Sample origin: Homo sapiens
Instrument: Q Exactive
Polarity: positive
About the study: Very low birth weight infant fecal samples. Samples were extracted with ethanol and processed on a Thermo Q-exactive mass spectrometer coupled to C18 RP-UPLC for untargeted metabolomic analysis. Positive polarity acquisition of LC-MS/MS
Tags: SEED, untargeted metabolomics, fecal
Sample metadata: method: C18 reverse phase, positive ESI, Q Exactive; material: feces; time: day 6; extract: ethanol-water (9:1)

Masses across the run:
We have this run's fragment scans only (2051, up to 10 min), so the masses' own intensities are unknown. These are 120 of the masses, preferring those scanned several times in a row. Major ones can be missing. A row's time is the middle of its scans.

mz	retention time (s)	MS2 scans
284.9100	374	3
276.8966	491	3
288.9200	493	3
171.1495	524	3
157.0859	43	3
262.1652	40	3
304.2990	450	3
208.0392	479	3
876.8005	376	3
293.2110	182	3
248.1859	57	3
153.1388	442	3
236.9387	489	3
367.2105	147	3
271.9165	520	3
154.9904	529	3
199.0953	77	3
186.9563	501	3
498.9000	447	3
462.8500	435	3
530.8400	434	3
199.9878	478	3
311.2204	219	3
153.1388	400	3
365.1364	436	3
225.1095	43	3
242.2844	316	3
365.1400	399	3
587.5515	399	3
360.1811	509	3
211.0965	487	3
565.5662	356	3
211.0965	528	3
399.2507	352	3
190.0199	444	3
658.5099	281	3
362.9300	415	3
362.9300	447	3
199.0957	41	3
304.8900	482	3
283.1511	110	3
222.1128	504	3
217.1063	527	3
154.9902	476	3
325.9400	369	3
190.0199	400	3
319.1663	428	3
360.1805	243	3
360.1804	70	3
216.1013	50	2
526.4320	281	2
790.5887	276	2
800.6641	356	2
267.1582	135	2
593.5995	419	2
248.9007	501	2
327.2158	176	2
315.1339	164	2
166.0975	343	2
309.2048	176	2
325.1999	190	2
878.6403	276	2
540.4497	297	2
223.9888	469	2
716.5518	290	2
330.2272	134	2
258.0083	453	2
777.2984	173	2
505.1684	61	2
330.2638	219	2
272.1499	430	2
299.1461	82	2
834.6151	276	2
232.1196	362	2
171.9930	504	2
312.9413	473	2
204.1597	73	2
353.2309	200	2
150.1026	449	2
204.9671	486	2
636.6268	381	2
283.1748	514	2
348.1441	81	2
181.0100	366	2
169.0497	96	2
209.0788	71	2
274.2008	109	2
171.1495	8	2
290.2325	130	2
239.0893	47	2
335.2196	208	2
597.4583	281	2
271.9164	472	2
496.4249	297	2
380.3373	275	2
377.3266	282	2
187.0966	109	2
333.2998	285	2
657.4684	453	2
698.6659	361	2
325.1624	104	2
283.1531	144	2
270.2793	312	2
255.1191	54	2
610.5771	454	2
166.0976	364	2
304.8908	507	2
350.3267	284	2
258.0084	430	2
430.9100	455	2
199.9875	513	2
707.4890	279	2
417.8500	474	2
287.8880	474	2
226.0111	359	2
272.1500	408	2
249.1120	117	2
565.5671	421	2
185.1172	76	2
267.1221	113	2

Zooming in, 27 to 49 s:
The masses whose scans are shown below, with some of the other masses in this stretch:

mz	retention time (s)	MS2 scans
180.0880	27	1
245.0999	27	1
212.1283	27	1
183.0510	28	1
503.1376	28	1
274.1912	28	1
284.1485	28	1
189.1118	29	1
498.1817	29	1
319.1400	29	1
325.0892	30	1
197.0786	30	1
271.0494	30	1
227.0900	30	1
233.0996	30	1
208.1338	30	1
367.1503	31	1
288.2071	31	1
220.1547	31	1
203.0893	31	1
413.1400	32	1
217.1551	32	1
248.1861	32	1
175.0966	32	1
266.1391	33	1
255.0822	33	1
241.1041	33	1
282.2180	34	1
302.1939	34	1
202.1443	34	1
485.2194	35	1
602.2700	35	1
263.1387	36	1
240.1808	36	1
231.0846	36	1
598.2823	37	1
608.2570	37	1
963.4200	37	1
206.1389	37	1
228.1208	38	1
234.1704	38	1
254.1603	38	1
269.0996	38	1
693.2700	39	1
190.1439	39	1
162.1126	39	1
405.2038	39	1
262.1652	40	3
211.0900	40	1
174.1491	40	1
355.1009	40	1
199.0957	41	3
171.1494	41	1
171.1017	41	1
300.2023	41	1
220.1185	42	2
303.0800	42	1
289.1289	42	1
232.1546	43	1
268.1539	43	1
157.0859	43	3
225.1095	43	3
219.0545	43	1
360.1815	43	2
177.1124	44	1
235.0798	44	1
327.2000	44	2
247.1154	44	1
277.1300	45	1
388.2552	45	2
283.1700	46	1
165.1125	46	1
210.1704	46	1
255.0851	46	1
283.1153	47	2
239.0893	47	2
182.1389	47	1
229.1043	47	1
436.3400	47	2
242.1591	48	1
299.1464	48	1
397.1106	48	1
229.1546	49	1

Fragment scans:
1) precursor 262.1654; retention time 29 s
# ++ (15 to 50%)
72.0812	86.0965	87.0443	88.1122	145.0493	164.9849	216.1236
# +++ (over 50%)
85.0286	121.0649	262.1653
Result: [M+H]+ of CAR 5:0;O, C12H23NO5 (rule-based lipid annotation).
Fragment ions: 72.0812 C4H10N+; 85.0286 C4H5O2+; 86.0965 C5H12N+; 87.0443 C4H7O2+; 88.1122 C5H14N+; 121.0649 C8H9O+; 145.0493 C6H9O4+; 216.1236 C10H18NO4+ (loss of C2H6O); 262.1653 C12H24NO5+ (precursor)

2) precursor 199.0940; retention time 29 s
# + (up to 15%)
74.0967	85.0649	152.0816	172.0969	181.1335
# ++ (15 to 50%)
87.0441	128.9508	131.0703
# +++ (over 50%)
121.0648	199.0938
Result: Low-mass fragments fit 152.0816 C7H10N3O+, 87.0441 C4H7O2+.

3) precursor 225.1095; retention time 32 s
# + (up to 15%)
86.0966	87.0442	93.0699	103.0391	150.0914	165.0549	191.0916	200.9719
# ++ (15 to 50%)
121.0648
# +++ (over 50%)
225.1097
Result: Low-mass fragments fit 103.0391 C4H7O3+, 87.0442 C4H7O2+, 86.0966 C5H12N+.

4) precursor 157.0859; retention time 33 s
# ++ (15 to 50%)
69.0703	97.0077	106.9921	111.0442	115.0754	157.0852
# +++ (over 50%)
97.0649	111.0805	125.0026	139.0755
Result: Mass differences fit H2O to 139.0755, C2H2O to 115.0754, CH2O2 to 111.0805, C2H4O2 to 97.0649. Low-mass fragments fit 69.0703 C5H9+.

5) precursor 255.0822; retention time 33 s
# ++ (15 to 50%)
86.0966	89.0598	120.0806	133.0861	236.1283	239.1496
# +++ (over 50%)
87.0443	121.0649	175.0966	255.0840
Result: Low-mass fragments fit 89.0598 C4H9O2+, 87.0443 C4H7O2+.

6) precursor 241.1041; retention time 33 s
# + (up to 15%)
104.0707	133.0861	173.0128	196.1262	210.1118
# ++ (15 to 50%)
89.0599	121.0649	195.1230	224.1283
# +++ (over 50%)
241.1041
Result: Ion formula probably C10H18NaO5+. Another ion of the same compound would help confirm this.
Fragment ions: 89.0599 C4H9O2+; 121.0649 C8H9O+; 133.0861 C6H13O3+; 241.1041 C10H18NaO5+ (precursor)

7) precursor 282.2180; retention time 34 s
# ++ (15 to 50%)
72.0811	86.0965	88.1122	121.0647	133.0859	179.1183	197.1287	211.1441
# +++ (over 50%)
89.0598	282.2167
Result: Low-mass fragments fit 89.0598 C4H9O2+, 88.1122 C5H14N+, 86.0965 C5H12N+, 72.0811 C4H10N+.

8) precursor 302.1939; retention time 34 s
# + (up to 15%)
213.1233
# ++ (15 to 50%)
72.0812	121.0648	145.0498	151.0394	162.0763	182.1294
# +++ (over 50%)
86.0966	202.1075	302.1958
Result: Tentatively CC1(C)CC(OC(=O)CCC(=O)O)CC(C)(C)N1CCO (C15H27NO5, [M+H]+). This scan alone may not settle the call.
Chance of each structure for C15H27NO5 [M+H]+: CC1(C)CC(OC(=O)CCC(=O)O)CC(C)(C)N1CCO 0.51; something else 0.49
Fragment ions: 72.0812 C4H10N+; 86.0966 C5H12N+; 121.0648 C8H9O+; 145.0498 C6H9O4+; 151.0394 C8H7O3+; 162.0763 C6H12NO4+; 202.1075 C9H16NO4+; 302.1958 C15H28NO5+ (precursor)

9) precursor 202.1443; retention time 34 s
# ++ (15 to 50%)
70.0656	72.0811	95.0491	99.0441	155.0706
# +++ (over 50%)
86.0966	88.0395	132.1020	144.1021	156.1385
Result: C10H20NO3+; most likely C10H19NO3 as [M+H]+. No structure assigned.
Fragment ions: 70.0656 C4H8N+; 72.0811 C4H10N+; 86.0966 C5H12N+; 88.0395 C3H6NO2+; 95.0491 C6H7O+; 99.0441 C5H7O2+; 132.1020 C6H14NO2+ (loss of C4H6O); 144.1021 C7H14NO2+ (loss of C3H6O); 156.1385 C9H18NO+ (loss of CH2O2)

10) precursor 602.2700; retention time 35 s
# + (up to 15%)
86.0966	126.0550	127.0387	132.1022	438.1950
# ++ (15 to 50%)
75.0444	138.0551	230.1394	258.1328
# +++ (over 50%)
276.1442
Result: Ion formula probably C24H44NO16+. This scan alone may not settle the call.
Fragment ions: 75.0444 C3H7O2+; 86.0966 C5H12N+; 126.0550 C6H8NO2+; 127.0387 C6H7O3+; 132.1022 C6H14NO2+; 138.0551 C7H8NO2+; 230.1394 C11H20NO4+; 258.1328 C12H20NO5+; 276.1442 C12H22NO6+; 438.1950 C18H32NO11+

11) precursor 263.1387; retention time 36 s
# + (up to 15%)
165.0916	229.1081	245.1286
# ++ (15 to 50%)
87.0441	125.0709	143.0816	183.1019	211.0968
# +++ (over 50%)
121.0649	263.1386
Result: C14H19N2O3+; most likely C14H18N2O3 as [M+H]+. No structure assigned.
Fragment ions: 87.0441 C4H7O2+; 121.0649 C8H9O+; 125.0709 C6H9N2O+; 143.0816 C6H11N2O2+; 165.0916 C10H13O2+ (loss of C4H6N2O); 183.1019 C10H15O3+ (loss of C4H4N2); 245.1286 C14H17N2O2+ (loss of H2O); 263.1386 C14H19N2O3+ (precursor)

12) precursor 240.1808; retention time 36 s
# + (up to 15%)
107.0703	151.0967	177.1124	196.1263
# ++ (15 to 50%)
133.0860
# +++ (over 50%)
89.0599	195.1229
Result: [M+NH4]+ of C10H22O5, probably 3,6,9,12-Tetraoxatetradecan-1-ol, CCOCCOCCOCCOCCO.
Chance of each structure for C10H22O5 [M+NH4]+: 3,6,9,12-Tetraoxatetradecan-1-ol, CCOCCOCCOCCOCCO 0.73; something else 0.27
Fragment ions: 89.0599 C4H9O2+; 107.0703 C4H11O3+ from *OCCOCCO; 151.0967 C6H15O4+ from *OCCOCCOCCO; 177.1124 C8H17O4+; 195.1229 C8H19O5+ (loss of C2H7N)

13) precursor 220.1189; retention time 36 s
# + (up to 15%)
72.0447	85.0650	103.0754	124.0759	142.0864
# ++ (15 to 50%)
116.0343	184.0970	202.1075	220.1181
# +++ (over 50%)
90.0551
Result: Level 2: pantothenic acid | C9H17NO5 | [M+H]+ | CC(C)(CO)C(O)C(=O)NCCC(=O)O.
Fragment ions: 72.0447 C3H6NO+; 85.0650 C5H9O+; 90.0551 C3H8NO2+; 103.0754 C5H11O2+ from *C(O)C(C)(C)CO; 116.0343 C4H6NO3+ from *C(=O)NCCC(=O)O; 124.0759 C7H10NO+; 142.0864 C7H12NO2+ (loss of C2H6O3); 184.0970 C9H14NO3+ (loss of 2 H2O); 202.1075 C9H16NO4+ (loss of H2O); 220.1181 C9H18NO5+ (precursor)

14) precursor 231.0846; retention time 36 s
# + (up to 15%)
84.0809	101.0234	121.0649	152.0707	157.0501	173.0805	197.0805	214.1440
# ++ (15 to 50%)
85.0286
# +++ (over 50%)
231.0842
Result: Low-mass fragments fit 101.0234 C4H5O3+, 85.0286 C4H5O2+, 84.0809 C5H10N+.

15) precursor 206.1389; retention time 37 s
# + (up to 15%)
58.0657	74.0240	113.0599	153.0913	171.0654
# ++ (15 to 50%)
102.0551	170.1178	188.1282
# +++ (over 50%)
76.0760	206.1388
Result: Level 2: Dexpanthenol | C9H19NO4 | [M+H]+ | CC(C)(CO)C(O)C(=O)NCCCO Isomers are not excluded.
Fragment ions: 58.0657 C3H8N+; 74.0240 C2H4NO2+; 76.0760 C3H10NO+; 102.0551 C4H8NO2+ from *C(=O)NCCCO; 113.0599 C6H9O2+; 170.1178 C9H16NO2+ (loss of 2 H2O); 188.1282 C9H18NO3+ (loss of H2O); 206.1388 C9H20NO4+ (precursor)

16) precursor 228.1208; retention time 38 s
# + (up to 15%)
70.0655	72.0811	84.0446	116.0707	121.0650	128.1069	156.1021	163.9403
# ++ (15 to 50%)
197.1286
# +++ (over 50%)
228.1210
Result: Appears at about the same time as scan 15, and the two masses fit one molecule, C9H19NO4, as [M+H]+ there and [M+Na]+ here. That would make the ion C9H19NNaO4+.
Fragment ions: 70.0655 C4H8N+; 72.0811 C4H10N+; 84.0446 C4H6NO+; 116.0707 C5H10NO2+; 121.0650 C8H9O+; 128.1069 C7H14NO+; 156.1021 C8H14NO2+; 228.1210 C9H19NNaO4+ (precursor)

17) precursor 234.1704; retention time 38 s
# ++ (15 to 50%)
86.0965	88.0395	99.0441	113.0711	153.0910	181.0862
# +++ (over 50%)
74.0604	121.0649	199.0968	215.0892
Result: Ion formula probably C11H24NO4+. This scan alone may not settle the call.
Fragment ions: 99.0441 C5H7O2+; 121.0649 C8H9O+; 153.0910 C9H13O2+

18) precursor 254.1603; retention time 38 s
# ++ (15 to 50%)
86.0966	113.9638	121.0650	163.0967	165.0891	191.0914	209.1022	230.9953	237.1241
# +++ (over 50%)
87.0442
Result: Ion formula probably C10H24NO6+. This scan alone may not settle the call.
Fragment ions: 87.0442 C4H7O2+; 121.0650 C8H9O+; 163.0967 C7H15O4+ (loss of C3H9NO2); 191.0914 C8H15O5+; 209.1022 C8H17O6+ (loss of C2H7N)

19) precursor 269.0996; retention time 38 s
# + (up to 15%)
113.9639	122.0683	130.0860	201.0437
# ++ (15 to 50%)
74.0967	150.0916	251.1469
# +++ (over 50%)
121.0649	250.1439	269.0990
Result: Ion formula probably C11H18NaO6+. This scan alone may not settle the call.

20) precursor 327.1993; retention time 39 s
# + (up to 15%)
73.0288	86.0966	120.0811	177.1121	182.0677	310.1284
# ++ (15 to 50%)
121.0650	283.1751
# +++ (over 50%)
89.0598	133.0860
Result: Tentatively heptaethylene glycol, OCCOCCOCCOCCOCCOCCOCCO (C14H30O8, [M+H]+).
Chance of each structure for C14H30O8 [M+H]+: heptaethylene glycol, OCCOCCOCCOCCOCCOCCOCCO 0.57; something else 0.43
Fragment ions: 73.0288 C3H5O2+; 89.0598 C4H9O2+; 121.0650 C8H9O+; 133.0860 C6H13O3+; 177.1121 C8H17O4+; 283.1751 C12H27O7+ (loss of C2H4O)

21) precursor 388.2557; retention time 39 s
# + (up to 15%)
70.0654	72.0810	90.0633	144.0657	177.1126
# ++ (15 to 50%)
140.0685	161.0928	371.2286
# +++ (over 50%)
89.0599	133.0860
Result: [M+NH4]+ of C16H34O9, probably Octaethylene glycol, OCCOCCOCCOCCOCCOCCOCCOCCO. Class: Organooxygen compounds.
Chance of each structure for C16H34O9 [M+NH4]+: Octaethylene glycol, OCCOCCOCCOCCOCCOCCOCCOCCO 0.76; CCOCCOCCOCCOOCCOCCOCCOCCO 0.03; something else 0.21
Fragment ions: 89.0599 C4H9O2+ from *CCOCCO; 133.0860 C6H13O3+ from *CCOCCOCCO; 177.1126 C8H17O4+ from *CCOCCOCCOCCO; 371.2286 C16H35O9+ (loss of NH3)

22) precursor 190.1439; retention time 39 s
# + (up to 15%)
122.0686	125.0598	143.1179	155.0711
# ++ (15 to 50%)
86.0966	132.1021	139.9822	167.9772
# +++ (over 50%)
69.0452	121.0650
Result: Ion formula probably C9H20NO3+. Some main peaks are unassigned, so the spectrum may be mixed.

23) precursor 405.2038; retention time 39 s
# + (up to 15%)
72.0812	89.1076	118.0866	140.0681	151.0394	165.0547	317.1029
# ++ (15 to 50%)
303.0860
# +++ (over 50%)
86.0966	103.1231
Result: Low-mass fragments fit 118.0866 C5H12NO2+, 103.1231 C5H15N2+, 89.1076 C4H13N2+, 86.0966 C5H12N+.

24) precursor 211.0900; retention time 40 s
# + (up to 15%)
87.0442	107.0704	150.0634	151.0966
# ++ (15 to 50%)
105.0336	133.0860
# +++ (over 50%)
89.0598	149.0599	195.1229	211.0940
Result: Not annotated.

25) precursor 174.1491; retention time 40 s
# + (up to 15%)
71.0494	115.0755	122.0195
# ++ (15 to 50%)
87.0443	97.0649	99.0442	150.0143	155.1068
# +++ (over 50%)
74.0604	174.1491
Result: Tentatively CC1(C)CC(O)CC(C)(C)N1O (C9H19NO2, [M+H]+).
Chance of each structure for C9H19NO2 [M+H]+: CC1(C)CC(O)CC(C)(C)N1O 0.55; 3,3,7,7-tetramethyloxazepan-5-ol, CC1(C)CC(O)CC(C)(C)ON1 0.03; something else 0.42
Fragment ions: 71.0494 C4H7O+; 74.0604 C3H8NO+; 87.0443 C4H7O2+ (loss of C5H13N); 97.0649 C6H9O+; 115.0755 C6H11O2+ (loss of C3H9N); 174.1491 C9H20NO2+ (precursor)

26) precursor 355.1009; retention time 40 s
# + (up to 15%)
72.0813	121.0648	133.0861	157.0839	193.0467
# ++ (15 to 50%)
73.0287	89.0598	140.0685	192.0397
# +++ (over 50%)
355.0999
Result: Mass differences fit C6H10O5 to 193.0467. Low-mass fragments fit 89.0598 C4H9O2+, 73.0287 C3H5O2+, 72.0813 C4H10N+.

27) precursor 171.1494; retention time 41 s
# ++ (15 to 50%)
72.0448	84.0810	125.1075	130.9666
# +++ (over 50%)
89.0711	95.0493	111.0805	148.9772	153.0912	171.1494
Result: Ion formula probably C9H19N2O+. This scan alone may not settle the call. Some main peaks are unassigned, so the spectrum may be mixed.

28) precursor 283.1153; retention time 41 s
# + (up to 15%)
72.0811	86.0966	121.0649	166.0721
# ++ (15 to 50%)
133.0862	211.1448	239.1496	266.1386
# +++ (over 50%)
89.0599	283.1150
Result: Low-mass fragments fit 89.0599 C4H9O2+, 86.0966 C5H12N+, 72.0811 C4H10N+.

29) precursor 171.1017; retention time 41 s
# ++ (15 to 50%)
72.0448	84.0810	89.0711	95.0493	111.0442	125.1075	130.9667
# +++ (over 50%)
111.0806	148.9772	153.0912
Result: Mass differences fit H2O to 153.0912, C2H4O2 to 111.0806. Low-mass fragments fit 125.1075 C7H13N2+.

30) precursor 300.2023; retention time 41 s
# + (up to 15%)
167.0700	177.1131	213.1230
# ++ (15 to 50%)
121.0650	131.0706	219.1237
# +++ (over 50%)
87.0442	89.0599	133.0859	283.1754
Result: [M+NH4]+ of C12H26O7, probably Hexaethylene glycol, OCCOCCOCCOCCOCCOCCO.
Chance of each structure for C12H26O7 [M+NH4]+: Hexaethylene glycol, OCCOCCOCCOCCOCCOCCO 0.79; something else 0.21
Fragment ions: 87.0442 C4H7O2+; 89.0599 C4H9O2+ from *CCOCCO; 121.0650 C8H9O+; 131.0706 C6H11O3+; 133.0859 C6H13O3+ from *CCOCCOCCO; 219.1237 C10H19O5+; 283.1754 C12H27O7+ (loss of NH3)

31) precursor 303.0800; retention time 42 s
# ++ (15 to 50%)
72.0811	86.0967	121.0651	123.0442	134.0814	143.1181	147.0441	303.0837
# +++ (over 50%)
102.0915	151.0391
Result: Formula candidates: C15H15N2O3S+ 0.58. Top candidate: [M+H]+ of C15H14N2O3S. Under C15H15N2O3S+: fragments: 151.0391 C8H7O3+, 147.0441 C9H7O2+, 123.0442 C7H7O2+, 121.0651 C8H9O+.

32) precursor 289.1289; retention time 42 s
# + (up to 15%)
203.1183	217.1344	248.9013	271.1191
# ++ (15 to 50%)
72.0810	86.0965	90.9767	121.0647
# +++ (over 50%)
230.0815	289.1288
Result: C14H17N4O3+; most likely C14H16N4O3 as [M+H]+. No structure assigned. This scan alone may not settle the call.
Chance of each structure for C14H16N4O3 [M+H]+: Piromidic acid, CCn1cc(C(=O)O)c(=O)c2cnc(N3CCCC3)nc21 0.25; something else 0.75
Fragment ions: 72.0810 C4H10N+; 86.0965 C5H12N+; 121.0647 C8H9O+; 203.1183 C12H15N2O+ (loss of C2H2N2O2); 217.1344 C13H17N2O+ (loss of CN2O2); 230.0815 C13H12NO3+ (loss of CH5N3); 271.1191 C14H15N4O2+ (loss of H2O); 289.1288 C14H17N4O3+ (precursor)

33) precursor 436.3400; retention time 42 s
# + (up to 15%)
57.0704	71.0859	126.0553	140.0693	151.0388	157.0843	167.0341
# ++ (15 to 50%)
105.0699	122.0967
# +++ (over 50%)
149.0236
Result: Ion formula probably C26H46NO4+. This scan alone may not settle the call.
Fragment ions: 57.0704 C4H9+; 71.0859 C5H11+; 105.0699 C8H9+; 149.0236 C8H5O3+; 151.0388 C8H7O3+; 167.0341 C8H7O4+

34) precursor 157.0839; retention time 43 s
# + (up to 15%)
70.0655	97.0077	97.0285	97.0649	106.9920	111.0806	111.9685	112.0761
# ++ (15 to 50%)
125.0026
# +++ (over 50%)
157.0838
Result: Ion formula probably C6H14NaO3+.

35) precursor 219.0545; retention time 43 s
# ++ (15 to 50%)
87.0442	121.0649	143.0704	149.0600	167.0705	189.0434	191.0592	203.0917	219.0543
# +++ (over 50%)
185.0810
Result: Likely calcium adduct ion: CaC7H15O5+. This scan alone may not settle the call.

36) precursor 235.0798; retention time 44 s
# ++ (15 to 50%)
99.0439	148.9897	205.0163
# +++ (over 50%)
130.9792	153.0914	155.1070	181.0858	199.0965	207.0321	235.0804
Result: The ion is C8H12N4NaO3+. Another ion of the same compound would help confirm this. Some main peaks are unassigned, so the spectrum may be mixed.

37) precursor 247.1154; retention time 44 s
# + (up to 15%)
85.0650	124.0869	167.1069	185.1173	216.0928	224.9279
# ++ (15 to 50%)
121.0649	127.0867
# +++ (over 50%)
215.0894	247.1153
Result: Ion formula probably C9H20NaO6+. This scan alone may not settle the call.
Fragment ions: 85.0650 C5H9O+; 121.0649 C8H9O+; 215.0894 C8H16NaO5+ (loss of CH4O); 247.1153 C9H20NaO6+ (precursor)

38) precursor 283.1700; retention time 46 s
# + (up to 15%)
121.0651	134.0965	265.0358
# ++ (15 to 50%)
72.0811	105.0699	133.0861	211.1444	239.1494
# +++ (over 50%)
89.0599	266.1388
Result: Low-mass fragments fit 134.0965 C9H12N+, 105.0699 C8H9+, 89.0599 C4H9O2+, 72.0811 C4H10N+.

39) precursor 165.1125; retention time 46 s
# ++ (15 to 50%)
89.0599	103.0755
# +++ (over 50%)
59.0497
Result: [M+H]+ of C7H16O4, probably Triethylene glycol monomethyl ether, COCCOCCOCCO. Class: Organooxygen compounds.
Chance of each structure for C7H16O4 [M+H]+: Triethylene glycol monomethyl ether, COCCOCCOCCO 0.74; something else 0.26
Fragment ions: 59.0497 C3H7O+; 89.0599 C4H9O2+ (loss of C3H8O2); 103.0755 C5H11O2+ from *CCOCCOC

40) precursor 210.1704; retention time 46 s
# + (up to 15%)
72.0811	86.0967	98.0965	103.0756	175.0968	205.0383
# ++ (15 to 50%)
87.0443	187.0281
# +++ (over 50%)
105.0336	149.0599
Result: Ion formula probably C9H24NO4+. This spectrum alone may not be enough to confirm it. Some main peaks are unassigned, so the spectrum may be mixed.

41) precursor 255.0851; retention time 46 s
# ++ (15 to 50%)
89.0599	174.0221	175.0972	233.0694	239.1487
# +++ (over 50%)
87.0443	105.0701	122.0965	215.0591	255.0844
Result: Ion formula probably C10H16NaO6+.

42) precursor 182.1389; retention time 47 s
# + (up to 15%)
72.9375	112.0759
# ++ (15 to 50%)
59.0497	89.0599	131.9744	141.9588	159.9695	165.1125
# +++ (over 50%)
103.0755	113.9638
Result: Appears at about the same time as scan 39, and together they fit one molecule, C7H16O4, as [M+H]+ there and [M+NH4]+ here. The ion is then C7H20NO4+.

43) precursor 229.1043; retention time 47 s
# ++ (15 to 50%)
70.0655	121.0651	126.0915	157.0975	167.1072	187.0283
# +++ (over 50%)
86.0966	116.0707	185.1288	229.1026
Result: Low-mass fragments fit 86.0966 C5H12N+.

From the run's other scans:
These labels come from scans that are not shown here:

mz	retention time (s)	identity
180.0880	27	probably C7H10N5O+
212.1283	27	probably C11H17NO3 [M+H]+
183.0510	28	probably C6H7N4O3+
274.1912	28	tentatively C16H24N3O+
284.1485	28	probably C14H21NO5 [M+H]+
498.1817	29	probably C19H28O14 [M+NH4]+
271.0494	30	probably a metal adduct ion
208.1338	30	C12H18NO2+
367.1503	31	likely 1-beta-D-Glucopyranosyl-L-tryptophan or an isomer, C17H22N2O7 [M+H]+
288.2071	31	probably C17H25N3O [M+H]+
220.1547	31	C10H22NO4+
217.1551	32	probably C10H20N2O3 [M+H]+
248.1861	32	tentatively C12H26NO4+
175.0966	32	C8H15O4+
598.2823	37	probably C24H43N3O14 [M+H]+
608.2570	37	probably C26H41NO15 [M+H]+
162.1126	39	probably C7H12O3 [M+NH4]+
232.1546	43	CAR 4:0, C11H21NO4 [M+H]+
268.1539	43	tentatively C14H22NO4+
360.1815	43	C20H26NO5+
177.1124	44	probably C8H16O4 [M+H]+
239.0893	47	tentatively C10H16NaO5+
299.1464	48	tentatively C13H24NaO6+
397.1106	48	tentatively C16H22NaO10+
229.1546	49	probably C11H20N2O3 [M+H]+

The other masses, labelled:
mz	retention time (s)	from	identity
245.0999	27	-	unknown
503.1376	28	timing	probably [M+Na]+ of the molecule that gives 498.1817 (C19H28O14)
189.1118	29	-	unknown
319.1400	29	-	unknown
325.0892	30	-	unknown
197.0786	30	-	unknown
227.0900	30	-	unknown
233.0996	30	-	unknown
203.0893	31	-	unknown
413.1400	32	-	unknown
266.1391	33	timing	probably [M+H-H2O]+ of the molecule that gives 284.1485 (C14H21NO5)
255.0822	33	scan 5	unknown
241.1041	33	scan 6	tentatively C10H18NaO5+
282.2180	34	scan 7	unknown
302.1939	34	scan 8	tentatively CC1(C)CC(OC(=O)CCC(=O)O)CC(C)(C)N1CCO, C15H27NO5 [M+H]+, usually a lab contaminant
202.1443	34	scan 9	probably C10H19NO3 [M+H]+
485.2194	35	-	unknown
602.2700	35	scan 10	tentatively C24H44NO16+
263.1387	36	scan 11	probably C14H18N2O3 [M+H]+
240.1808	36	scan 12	likely 3,6,9,12-Tetraoxatetradecan-1-ol, C10H22O5 [M+NH4]+, usually a lab contaminant
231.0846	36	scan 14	unknown
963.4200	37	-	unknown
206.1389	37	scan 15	putatively Dexpanthenol, C9H19NO4 [M+H]+
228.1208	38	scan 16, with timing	probably [M+Na]+ of the molecule that gives 206.1389 (putatively Dexpanthenol)
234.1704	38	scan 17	tentatively C11H24NO4+
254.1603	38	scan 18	tentatively C10H24NO6+
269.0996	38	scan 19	tentatively C11H18NaO6+
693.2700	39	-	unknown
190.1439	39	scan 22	tentatively C9H20NO3+ (the spectrum may be mixed)
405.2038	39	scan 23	unknown
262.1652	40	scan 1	CAR 5:0;O, C12H23NO5 [M+H]+
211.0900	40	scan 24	unknown
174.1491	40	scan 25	tentatively CC1(C)CC(O)CC(C)(C)N1O, C9H19NO2 [M+H]+
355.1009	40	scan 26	unknown
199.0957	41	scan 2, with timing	probably [M+Na]+ of the molecule that gives 177.1124 (C8H16O4)
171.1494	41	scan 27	tentatively C9H19N2O+ (the spectrum may be mixed)
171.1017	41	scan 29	unknown
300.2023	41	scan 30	likely Hexaethylene glycol, C12H26O7 [M+NH4]+, usually a lab contaminant
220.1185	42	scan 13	putatively pantothenic acid, C9H17NO5 [M+H]+
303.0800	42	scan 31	unknown
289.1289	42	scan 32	probably C14H16N4O3 [M+H]+
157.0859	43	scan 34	tentatively C6H14NaO3+
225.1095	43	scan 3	unknown
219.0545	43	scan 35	probably a calcium adduct ion
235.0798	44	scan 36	probably C8H12N4NaO3+ (the spectrum may be mixed)
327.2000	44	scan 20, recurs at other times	tentatively heptaethylene glycol, C14H30O8 [M+H]+, usually a lab contaminant (perhaps background, or a peak's tail)
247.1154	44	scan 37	tentatively C9H20NaO6+
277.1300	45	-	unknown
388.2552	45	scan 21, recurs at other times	likely Octaethylene glycol, C16H34O9 [M+NH4]+, usually a lab contaminant (perhaps background, or a peak's tail)
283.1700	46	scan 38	unknown
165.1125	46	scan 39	likely Triethylene glycol monomethyl ether, C7H16O4 [M+H]+, usually a lab contaminant
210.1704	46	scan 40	tentatively C9H24NO4+ (the spectrum may be mixed)
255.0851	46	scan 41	tentatively C10H16NaO6+
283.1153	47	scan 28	unknown
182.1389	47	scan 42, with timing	probably [M+NH4]+ of the molecule that gives 165.1125 (likely Triethylene glycol monomethyl ether), usually a lab contaminant
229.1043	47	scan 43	unknown
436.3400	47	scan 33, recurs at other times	tentatively C26H46NO4+ (perhaps background, or a peak's tail)
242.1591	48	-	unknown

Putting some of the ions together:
- At 28 s, 2 masses probably come from one molecule, C14H21NO5: 284.1485 [M+H]+ and 266.1391 [M+H-H2O]+.
- At 29 s, 2 masses probably come from one molecule, C19H28O14: 498.1817 [M+NH4]+ and 503.1376 [M+Na]+.
- At 37 s, 2 masses probably come from one molecule, putatively Dexpanthenol (C9H19NO4): 206.1389 [M+H]+ and 228.1208 [M+Na]+.
- At 44 s, 2 masses probably come from one molecule, C8H16O4: 177.1124 [M+H]+ and 199.0957 [M+Na]+.
- At 46 s, 2 masses probably come from one molecule, likely Triethylene glycol monomethyl ether (C7H16O4), usually a lab contaminant: 165.1125 [M+H]+ and 182.1389 [M+NH4]+.